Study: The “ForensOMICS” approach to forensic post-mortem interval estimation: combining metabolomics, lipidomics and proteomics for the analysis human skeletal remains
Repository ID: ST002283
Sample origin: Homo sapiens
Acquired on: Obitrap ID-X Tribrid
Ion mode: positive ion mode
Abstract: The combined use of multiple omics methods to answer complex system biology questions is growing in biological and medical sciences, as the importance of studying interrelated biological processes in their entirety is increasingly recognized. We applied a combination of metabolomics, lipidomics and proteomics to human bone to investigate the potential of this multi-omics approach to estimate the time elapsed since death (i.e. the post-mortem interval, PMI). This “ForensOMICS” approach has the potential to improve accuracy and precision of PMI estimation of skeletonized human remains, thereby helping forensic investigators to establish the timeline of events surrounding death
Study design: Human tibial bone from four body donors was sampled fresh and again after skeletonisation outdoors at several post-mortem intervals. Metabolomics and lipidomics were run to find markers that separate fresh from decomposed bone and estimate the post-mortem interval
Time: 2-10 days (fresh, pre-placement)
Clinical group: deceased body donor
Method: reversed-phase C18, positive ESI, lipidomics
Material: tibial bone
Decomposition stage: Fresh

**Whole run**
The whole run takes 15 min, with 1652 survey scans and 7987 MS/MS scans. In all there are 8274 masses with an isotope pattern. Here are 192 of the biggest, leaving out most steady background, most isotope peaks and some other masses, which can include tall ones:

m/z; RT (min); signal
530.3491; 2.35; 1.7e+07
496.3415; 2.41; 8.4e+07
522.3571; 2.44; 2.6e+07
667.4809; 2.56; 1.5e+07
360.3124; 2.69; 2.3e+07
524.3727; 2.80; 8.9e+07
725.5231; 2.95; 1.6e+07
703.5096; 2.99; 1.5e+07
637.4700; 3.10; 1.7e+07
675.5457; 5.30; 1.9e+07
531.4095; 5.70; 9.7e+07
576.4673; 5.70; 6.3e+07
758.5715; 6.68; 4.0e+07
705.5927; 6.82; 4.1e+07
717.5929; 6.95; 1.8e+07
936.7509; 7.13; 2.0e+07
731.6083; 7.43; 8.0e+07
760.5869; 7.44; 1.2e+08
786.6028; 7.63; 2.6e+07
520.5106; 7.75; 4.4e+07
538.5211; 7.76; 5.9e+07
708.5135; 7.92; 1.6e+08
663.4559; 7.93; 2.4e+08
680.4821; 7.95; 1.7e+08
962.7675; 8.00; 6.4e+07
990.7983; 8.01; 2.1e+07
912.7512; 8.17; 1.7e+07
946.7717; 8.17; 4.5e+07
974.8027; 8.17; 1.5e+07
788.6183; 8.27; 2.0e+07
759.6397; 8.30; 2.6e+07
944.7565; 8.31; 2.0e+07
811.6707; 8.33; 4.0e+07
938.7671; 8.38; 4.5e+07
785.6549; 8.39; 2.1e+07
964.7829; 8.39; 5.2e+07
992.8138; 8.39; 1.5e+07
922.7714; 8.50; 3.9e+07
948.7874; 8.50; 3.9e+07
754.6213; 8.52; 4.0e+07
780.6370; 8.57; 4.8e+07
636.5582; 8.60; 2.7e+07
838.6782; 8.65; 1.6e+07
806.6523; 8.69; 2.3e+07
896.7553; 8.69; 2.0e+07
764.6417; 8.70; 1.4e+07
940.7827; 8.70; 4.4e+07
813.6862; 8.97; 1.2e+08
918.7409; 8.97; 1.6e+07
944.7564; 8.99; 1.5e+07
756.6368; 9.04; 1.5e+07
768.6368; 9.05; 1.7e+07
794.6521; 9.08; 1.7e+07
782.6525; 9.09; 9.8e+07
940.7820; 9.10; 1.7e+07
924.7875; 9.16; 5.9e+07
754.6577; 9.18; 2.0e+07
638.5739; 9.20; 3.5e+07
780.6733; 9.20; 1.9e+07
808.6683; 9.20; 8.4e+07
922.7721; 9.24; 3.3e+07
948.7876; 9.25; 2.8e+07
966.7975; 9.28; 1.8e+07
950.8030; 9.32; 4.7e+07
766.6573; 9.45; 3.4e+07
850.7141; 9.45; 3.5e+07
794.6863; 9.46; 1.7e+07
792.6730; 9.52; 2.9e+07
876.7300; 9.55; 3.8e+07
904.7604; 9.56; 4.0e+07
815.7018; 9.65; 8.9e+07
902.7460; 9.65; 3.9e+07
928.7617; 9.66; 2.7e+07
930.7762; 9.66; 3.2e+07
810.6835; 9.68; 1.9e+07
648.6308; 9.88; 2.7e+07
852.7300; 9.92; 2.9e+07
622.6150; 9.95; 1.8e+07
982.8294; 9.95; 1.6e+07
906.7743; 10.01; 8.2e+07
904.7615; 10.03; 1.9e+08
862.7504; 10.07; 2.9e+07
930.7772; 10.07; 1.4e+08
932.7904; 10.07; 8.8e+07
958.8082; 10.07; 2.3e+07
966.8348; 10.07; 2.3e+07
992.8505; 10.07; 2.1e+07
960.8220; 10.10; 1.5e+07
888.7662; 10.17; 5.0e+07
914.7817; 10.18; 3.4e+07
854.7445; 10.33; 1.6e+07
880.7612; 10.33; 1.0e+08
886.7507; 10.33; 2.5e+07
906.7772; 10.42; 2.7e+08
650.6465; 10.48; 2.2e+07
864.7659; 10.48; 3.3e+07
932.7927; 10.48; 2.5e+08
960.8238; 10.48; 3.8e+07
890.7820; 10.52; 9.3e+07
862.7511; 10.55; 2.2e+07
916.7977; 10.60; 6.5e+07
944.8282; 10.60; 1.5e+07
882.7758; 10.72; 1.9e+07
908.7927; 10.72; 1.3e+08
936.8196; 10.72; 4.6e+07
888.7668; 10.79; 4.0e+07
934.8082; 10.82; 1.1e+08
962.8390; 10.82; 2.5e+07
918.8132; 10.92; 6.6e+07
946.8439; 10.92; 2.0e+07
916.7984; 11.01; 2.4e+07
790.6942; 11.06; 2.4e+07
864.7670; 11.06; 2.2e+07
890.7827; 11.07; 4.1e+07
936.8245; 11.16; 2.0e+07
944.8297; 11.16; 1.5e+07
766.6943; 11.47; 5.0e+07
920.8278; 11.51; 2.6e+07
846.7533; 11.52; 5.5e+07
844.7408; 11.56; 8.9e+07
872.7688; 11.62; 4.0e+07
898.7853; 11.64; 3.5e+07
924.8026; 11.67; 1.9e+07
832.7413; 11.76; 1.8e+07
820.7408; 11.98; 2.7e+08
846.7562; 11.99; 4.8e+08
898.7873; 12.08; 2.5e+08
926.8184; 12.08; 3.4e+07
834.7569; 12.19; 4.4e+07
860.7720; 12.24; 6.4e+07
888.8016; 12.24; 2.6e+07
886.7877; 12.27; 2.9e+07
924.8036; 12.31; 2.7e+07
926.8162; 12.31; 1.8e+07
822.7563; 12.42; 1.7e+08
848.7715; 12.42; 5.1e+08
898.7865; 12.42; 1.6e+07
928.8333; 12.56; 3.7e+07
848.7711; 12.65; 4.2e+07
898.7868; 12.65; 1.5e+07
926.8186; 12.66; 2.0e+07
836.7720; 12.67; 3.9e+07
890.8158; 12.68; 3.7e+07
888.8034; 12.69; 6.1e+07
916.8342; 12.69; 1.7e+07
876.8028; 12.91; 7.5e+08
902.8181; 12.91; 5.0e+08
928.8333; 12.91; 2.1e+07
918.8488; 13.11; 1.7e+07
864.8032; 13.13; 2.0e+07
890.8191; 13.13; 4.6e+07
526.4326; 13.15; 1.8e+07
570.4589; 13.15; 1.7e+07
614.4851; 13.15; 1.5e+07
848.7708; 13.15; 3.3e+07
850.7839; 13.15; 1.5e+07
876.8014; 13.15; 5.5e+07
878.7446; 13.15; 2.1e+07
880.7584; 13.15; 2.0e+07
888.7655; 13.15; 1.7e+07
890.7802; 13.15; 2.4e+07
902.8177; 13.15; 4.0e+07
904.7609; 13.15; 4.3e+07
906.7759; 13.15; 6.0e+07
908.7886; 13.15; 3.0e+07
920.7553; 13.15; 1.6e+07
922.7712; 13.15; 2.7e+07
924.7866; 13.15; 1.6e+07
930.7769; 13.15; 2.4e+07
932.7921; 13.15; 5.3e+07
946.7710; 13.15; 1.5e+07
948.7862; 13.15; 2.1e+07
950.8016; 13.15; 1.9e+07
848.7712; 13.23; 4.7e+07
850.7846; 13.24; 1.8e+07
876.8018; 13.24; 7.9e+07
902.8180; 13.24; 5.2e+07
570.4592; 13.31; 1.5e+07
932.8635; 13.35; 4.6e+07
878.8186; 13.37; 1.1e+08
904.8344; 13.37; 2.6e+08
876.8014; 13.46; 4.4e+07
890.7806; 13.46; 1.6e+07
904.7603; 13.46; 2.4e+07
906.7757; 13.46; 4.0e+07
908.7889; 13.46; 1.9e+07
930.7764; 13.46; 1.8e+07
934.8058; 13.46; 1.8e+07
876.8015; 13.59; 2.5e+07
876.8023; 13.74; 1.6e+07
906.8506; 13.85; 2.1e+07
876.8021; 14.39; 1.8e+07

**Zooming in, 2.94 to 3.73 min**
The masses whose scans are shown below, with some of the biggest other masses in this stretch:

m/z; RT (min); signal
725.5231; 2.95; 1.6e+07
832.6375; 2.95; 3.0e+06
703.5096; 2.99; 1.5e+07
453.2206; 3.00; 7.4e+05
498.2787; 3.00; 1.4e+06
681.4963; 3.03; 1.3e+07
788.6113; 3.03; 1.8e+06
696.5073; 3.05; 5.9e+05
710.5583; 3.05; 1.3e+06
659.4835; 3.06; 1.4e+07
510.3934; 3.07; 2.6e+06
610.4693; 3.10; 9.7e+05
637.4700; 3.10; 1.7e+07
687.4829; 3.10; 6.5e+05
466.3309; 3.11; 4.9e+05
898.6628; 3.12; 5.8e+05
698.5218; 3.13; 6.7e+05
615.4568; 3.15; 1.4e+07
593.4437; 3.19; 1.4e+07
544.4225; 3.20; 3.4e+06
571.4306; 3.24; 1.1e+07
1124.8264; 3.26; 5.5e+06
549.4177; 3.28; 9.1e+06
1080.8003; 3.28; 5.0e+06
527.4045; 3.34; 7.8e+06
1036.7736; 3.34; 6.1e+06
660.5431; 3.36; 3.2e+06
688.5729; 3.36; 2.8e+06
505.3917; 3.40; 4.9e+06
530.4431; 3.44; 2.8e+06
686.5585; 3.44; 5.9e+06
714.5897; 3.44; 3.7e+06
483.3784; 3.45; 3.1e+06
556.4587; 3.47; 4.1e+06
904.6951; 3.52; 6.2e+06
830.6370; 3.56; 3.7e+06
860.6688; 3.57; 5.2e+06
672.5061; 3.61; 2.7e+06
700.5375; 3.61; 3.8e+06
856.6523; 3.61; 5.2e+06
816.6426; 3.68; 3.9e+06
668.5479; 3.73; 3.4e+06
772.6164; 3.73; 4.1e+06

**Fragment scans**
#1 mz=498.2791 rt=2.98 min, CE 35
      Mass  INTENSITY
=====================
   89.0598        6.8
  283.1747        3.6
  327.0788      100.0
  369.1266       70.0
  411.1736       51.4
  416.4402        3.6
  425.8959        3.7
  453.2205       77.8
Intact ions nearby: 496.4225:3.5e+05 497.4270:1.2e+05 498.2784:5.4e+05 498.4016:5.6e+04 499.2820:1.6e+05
Precursor loses C2H7N to 453.2205. Fragments with one fitting formula: 89.0598 C4H9O2+.

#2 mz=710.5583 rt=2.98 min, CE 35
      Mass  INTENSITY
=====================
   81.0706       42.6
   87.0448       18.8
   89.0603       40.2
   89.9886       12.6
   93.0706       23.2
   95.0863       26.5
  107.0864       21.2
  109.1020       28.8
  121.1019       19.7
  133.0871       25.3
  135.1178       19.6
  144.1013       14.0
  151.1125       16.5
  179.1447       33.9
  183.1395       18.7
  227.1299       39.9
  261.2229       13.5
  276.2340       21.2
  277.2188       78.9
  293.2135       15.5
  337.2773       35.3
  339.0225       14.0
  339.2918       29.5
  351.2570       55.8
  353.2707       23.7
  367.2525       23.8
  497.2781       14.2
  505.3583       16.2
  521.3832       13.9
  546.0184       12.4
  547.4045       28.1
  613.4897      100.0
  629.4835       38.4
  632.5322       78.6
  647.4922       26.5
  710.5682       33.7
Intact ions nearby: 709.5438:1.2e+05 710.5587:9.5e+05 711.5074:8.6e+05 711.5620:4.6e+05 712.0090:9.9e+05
Ion formula probably C41H76NO8+. This scan alone may not settle the call. Estimated probability 0.70.
Peak assignments: 81.0706 = C6H9+ | 87.0448 = C4H7O2+ | 93.0706 = C7H9+ | 95.0863 = C7H11+ | 107.0864 = C8H11+ | 109.1020 = C8H13+ | 144.1013 = C7H14NO2+ | 151.1125 = C10H15O+ | 227.1299 = C15H17NO+• | 293.2135 = C21H27N+• | 337.2773 = C24H35N+• | 339.2918 = C24H37N+• | 351.2570 = C24H33NO+• | 353.2707 = C24H35NO+• | 367.2525 = C24H33NO2+• | 521.3832 = C31H53O6+

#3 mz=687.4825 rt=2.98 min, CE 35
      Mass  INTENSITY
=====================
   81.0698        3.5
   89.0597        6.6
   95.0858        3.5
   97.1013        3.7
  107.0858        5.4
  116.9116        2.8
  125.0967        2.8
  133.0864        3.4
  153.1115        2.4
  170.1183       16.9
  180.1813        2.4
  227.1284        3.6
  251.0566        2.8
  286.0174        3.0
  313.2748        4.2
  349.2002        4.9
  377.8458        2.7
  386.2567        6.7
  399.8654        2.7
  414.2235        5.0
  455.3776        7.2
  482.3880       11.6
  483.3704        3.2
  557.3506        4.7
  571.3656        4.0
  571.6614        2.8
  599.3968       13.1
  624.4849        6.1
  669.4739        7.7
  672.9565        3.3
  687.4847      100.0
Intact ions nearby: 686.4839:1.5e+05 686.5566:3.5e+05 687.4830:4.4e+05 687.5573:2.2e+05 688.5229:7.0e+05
Fragments with one fitting formula: 170.1183 C9H16NO2+, 133.0864 C6H13O3+, 125.0967 C8H13O+, 107.0858 C8H11+, 97.1013 C7H13+, 95.0858 C7H11+, 89.0597 C4H9O2+, 81.0698 C6H9+.

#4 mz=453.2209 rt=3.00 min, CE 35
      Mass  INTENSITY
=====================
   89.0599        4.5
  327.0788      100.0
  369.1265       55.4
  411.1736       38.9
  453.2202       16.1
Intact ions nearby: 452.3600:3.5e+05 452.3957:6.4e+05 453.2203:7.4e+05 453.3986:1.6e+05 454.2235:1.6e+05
Composition C27H34O4P+; not identified further. Estimated probability 0.99.
Peak assignments: 327.0788 = C18H16O4P+ | 369.1265 = C21H22O4P+ | 411.1736 = C24H28O4P+ | 453.2202 = precursor

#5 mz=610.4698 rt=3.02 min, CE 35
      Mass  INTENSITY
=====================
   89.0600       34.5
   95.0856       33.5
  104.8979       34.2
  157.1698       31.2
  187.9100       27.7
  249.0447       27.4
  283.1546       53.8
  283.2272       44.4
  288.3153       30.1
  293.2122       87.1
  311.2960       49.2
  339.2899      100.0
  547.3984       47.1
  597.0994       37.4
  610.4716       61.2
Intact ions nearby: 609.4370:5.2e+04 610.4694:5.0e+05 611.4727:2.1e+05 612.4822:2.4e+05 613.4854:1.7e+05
Ion formula probably C32H66NO9+. The selected precursor is its M+2 isotope peak.

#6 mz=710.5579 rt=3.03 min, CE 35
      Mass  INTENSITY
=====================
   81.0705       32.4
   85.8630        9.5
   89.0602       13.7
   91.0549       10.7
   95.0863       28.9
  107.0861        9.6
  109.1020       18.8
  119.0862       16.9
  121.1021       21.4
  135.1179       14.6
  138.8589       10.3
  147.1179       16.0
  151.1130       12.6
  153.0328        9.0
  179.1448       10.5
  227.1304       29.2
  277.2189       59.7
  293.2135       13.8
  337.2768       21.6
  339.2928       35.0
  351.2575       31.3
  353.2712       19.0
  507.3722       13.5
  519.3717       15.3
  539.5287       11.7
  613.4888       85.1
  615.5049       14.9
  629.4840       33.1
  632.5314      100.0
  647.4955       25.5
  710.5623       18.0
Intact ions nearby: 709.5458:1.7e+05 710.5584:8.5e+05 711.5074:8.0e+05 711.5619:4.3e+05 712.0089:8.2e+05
Ion formula probably C41H76NO8+. This scan alone may not settle the call. Estimated probability 0.69.
Peak assignments: 81.0705 = C6H9+ | 91.0549 = C7H7+ | 95.0863 = C7H11+ | 107.0861 = C8H11+ | 109.1020 = C8H13+ | 119.0862 = C9H11+ | 147.1179 = C11H15+ | 227.1304 = C15H17NO+• | 293.2135 = C21H27N+• | 337.2768 = C24H35N+• | 339.2928 = C24H37N+• | 351.2575 = C24H33NO+• | 353.2712 = C24H35NO+• | 710.5623 = precursor

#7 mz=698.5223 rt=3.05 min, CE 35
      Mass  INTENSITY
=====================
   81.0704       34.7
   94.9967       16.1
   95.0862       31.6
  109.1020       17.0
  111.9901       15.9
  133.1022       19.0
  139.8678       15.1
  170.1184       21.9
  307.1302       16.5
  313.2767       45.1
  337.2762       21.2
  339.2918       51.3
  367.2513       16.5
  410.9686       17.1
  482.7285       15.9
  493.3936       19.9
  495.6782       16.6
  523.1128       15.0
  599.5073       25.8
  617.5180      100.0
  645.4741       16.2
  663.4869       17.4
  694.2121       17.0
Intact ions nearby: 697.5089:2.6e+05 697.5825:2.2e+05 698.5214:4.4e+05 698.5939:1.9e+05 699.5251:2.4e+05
Fragments with one fitting formula: 170.1184 C9H16NO2+, 95.0862 C7H11+, 81.0704 C6H9+.

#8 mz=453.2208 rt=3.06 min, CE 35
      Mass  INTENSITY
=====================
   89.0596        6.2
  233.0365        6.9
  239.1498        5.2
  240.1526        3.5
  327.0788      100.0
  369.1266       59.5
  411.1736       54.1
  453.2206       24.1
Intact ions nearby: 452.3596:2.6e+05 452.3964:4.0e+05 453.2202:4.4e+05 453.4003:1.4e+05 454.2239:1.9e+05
Composition C27H34O4P+; not identified further. Estimated probability 0.99.
Peak assignments: 233.0365 = C12H10O3P+ | 327.0788 = C18H16O4P+ | 369.1266 = C21H22O4P+ | 411.1736 = C24H28O4P+ | 453.2206 = precursor

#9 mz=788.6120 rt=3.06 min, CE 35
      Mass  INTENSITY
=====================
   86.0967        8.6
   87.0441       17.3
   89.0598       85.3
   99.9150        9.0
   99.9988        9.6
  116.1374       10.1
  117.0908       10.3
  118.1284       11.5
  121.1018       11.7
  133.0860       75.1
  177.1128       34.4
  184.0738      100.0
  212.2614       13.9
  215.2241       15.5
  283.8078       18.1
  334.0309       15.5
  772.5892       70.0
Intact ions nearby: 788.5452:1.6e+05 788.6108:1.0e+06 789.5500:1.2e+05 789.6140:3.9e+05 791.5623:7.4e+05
Fragments with one fitting formula: 133.0860 C6H13O3+, 89.0598 C4H9O2+, 87.0441 C4H7O2+, 86.0967 C5H12N+.

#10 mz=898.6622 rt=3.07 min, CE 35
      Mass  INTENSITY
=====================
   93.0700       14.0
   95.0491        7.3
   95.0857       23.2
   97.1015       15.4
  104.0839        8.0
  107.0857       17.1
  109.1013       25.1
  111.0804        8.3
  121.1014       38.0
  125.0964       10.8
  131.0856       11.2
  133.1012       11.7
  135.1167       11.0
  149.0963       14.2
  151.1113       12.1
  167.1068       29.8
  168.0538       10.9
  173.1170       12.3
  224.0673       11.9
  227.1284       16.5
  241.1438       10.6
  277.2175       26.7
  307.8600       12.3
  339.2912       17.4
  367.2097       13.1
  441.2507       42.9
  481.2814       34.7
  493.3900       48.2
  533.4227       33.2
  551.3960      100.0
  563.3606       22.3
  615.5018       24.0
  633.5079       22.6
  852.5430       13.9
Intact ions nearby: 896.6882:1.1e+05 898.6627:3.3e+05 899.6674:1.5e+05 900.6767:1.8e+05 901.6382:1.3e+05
Fragments with one fitting formula: 149.0963 C10H13O+, 133.1012 C10H13+, 131.0856 C10H11+, 125.0964 C8H13O+, 111.0804 C7H11O+, 109.1013 C8H13+, 107.0857 C8H11+, 97.1015 C7H13+, 95.0857 C7H11+, 95.0491 C6H7O+, 93.0700 C7H9+.

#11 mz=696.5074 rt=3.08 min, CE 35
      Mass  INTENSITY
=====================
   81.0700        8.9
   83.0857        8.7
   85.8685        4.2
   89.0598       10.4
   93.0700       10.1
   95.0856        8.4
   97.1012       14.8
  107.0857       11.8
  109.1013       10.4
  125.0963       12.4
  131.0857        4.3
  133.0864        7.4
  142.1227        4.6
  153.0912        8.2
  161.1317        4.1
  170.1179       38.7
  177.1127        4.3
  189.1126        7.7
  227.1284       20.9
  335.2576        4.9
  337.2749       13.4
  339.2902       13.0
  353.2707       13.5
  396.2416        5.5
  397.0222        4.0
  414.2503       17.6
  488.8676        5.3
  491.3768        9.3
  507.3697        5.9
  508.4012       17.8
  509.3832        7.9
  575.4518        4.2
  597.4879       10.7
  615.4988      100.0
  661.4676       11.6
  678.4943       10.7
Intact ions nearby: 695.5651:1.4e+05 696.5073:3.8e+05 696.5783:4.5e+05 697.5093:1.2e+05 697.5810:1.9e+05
Candidate ion formulas, none certain: C39H70NO9+, score 0.86. If right, neutral C39H69NO9, [M+H]+. If C39H70NO9+: fragment formulas: 678.4943 C39H68NO8+, 661.4676 C39H65O8+, 575.4518 C32H63O8+, 509.3832 C30H53O6+, 508.4012 C30H54NO5+, 507.3697 C30H51O6+, 414.2503 C21H36NO7+, 339.2902 C21H39O3+, 337.2749 C21H37O3+, 335.2576 C21H35O3+, 227.1284 C12H19O4+, 189.1126 C9H17O4+, 170.1179 C9H16NO2+, 161.1317 C12H17+, 153.0912 C9H13O2+, 142.1227 C8H16NO+, 131.0857 C10H11+, 125.0963 C8H13O+, 109.1013 C8H13+, 107.0857 C8H11+, 97.1012 C7H13+, 95.0856 C7H11+, 93.0700 C7H9+, 83.0857 C6H11+, 81.0700 C6H9+. The spectrum may be mixed.

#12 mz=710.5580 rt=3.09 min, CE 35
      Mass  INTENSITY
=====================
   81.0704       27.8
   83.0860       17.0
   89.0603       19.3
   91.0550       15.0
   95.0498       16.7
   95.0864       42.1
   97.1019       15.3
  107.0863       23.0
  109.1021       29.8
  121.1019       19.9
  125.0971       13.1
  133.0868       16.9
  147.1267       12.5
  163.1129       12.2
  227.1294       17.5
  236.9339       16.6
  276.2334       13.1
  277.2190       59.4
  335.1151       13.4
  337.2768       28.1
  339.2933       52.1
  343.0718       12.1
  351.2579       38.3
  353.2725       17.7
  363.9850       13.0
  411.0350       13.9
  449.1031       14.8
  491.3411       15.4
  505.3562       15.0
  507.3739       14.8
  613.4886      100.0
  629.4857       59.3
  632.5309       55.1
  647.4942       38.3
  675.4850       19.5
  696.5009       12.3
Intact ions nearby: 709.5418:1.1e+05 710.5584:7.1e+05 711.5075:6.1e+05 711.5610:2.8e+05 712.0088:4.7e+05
Ion formula probably C41H76NO8+. This scan alone may not settle the call.

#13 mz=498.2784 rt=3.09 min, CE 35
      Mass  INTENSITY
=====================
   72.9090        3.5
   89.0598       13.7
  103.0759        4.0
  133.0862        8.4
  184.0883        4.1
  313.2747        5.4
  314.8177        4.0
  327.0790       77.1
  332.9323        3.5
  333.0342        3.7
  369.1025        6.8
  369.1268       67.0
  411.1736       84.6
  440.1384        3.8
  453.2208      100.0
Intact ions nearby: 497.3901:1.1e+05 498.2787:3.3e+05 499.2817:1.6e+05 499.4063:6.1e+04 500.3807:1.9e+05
Precursor loses C2H7N to 453.2208. Candidate ion formulas, none certain: C29H41NO4P+, score 0.69. If C29H41NO4P+: assigned product ions: 453.2208 C27H34O4P+, 411.1736 C24H28O4P+, 369.1268 C21H22O4P+, 327.0790 C18H16O4P+.

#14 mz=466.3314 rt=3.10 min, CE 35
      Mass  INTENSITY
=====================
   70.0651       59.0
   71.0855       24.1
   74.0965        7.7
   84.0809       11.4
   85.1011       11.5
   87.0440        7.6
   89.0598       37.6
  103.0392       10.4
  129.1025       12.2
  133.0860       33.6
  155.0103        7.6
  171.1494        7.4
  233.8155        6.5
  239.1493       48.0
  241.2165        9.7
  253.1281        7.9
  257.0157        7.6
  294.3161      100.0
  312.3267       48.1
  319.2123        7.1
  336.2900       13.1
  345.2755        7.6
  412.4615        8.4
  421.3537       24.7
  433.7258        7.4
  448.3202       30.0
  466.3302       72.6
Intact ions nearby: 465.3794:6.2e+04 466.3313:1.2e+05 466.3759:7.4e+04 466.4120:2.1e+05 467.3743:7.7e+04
Tentatively the lipid LPE O-18:1 (C23H48NO6P, [M+H]+). Estimated probability 0.60. The spectrum may be mixed.
Peak assignments: 70.0651 = C4H8N+ | 71.0855 = C5H11+ | 74.0965 = C4H12N+ | 84.0809 = C5H10N+ | 85.1011 = C6H13+ | 87.0440 = C4H7O2+ | 103.0392 = C4H7O3+ | 155.0103 = C3H8O5P+ | 241.2165 = C15H29O2+ | 294.3161 = C20H40N+ | 312.3267 = C20H42NO+ | 336.2900 = C21H38NO2+ | 448.3202 = C23H47NO5P+ | 466.3302 = precursor

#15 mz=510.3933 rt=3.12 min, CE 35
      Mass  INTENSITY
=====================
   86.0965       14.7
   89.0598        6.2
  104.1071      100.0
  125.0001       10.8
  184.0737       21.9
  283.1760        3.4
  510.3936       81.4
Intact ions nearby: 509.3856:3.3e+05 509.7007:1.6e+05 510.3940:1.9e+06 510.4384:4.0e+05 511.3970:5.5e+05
Probably LPC O-18:0, C26H56NO6P, as [M+H]+. Estimated probability 0.76.
Peak assignments: 86.0965 = C5H12N+ | 104.1071 = C5H14NO+ | 125.0001 = C2H6O4P+ | 184.0737 = C5H15NO4P+ | 510.3936 = precursor

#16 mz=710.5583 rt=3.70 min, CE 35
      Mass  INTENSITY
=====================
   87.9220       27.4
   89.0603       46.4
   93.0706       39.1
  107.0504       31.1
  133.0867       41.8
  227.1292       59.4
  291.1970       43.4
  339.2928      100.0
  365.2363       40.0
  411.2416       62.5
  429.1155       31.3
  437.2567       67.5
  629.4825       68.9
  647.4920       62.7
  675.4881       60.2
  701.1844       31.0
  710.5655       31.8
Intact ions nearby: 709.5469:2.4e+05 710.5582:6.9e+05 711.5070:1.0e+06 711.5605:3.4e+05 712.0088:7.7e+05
Ion formula probably C41H76NO8+. This scan alone may not settle the call.

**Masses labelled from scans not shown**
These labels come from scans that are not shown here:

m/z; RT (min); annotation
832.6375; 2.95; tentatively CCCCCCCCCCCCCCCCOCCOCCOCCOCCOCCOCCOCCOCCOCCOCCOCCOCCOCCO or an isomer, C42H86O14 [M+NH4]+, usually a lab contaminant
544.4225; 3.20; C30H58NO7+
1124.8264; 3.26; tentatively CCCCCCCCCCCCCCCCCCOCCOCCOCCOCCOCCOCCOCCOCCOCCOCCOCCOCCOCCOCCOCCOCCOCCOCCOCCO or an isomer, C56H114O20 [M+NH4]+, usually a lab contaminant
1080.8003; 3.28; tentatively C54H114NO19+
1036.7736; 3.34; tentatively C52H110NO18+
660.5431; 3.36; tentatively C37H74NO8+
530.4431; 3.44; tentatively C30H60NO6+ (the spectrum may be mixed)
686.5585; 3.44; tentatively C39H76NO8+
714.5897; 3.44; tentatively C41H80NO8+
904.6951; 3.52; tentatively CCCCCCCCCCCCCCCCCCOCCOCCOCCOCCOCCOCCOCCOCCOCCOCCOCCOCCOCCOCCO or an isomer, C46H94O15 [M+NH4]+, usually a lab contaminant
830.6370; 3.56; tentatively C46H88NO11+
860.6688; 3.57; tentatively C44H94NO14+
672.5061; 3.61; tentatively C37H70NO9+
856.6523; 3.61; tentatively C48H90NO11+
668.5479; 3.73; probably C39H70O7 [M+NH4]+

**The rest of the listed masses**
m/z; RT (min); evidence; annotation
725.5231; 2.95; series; likely a PEG-type polymer or detergent, one of a series with steps of C2H4O
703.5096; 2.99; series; likely a PEG-type polymer or detergent, one of a series with steps of C2H4O
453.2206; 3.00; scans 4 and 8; C27H34O4P+
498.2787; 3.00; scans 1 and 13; not assigned
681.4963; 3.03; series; likely a PEG-type polymer or detergent, one of a series with steps of C2H4O
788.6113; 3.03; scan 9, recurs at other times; not assigned (perhaps background, or a peak's tail)
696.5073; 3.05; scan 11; not assigned
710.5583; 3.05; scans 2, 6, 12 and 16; tentatively C41H76NO8+
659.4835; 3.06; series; likely a PEG-type polymer or detergent, one of a series with steps of C2H4O
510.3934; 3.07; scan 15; likely LPC O-18:0, C26H56NO6P [M+H]+
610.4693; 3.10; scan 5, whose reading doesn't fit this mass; not assigned
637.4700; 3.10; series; likely a PEG-type polymer or detergent, one of a series with steps of C2H4O
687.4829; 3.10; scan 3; not assigned
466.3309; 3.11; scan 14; tentatively LPE O-18:1, C23H48NO6P [M+H]+ (the spectrum may be mixed)
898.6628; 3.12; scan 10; not assigned
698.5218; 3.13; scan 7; not assigned
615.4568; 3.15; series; likely a PEG-type polymer or detergent, one of a series with steps of C2H4O
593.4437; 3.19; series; likely a PEG-type polymer or detergent, one of a series with steps of C2H4O
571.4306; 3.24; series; likely a PEG-type polymer or detergent, one of a series with steps of C2H4O
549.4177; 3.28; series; likely a PEG-type polymer or detergent, one of a series with steps of C2H4O
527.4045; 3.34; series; likely a PEG-type polymer or detergent, one of a series with steps of C2H4O
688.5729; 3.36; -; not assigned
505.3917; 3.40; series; likely a PEG-type polymer or detergent, one of a series with steps of C2H4O
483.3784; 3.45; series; likely a PEG-type polymer or detergent, one of a series with steps of C2H4O
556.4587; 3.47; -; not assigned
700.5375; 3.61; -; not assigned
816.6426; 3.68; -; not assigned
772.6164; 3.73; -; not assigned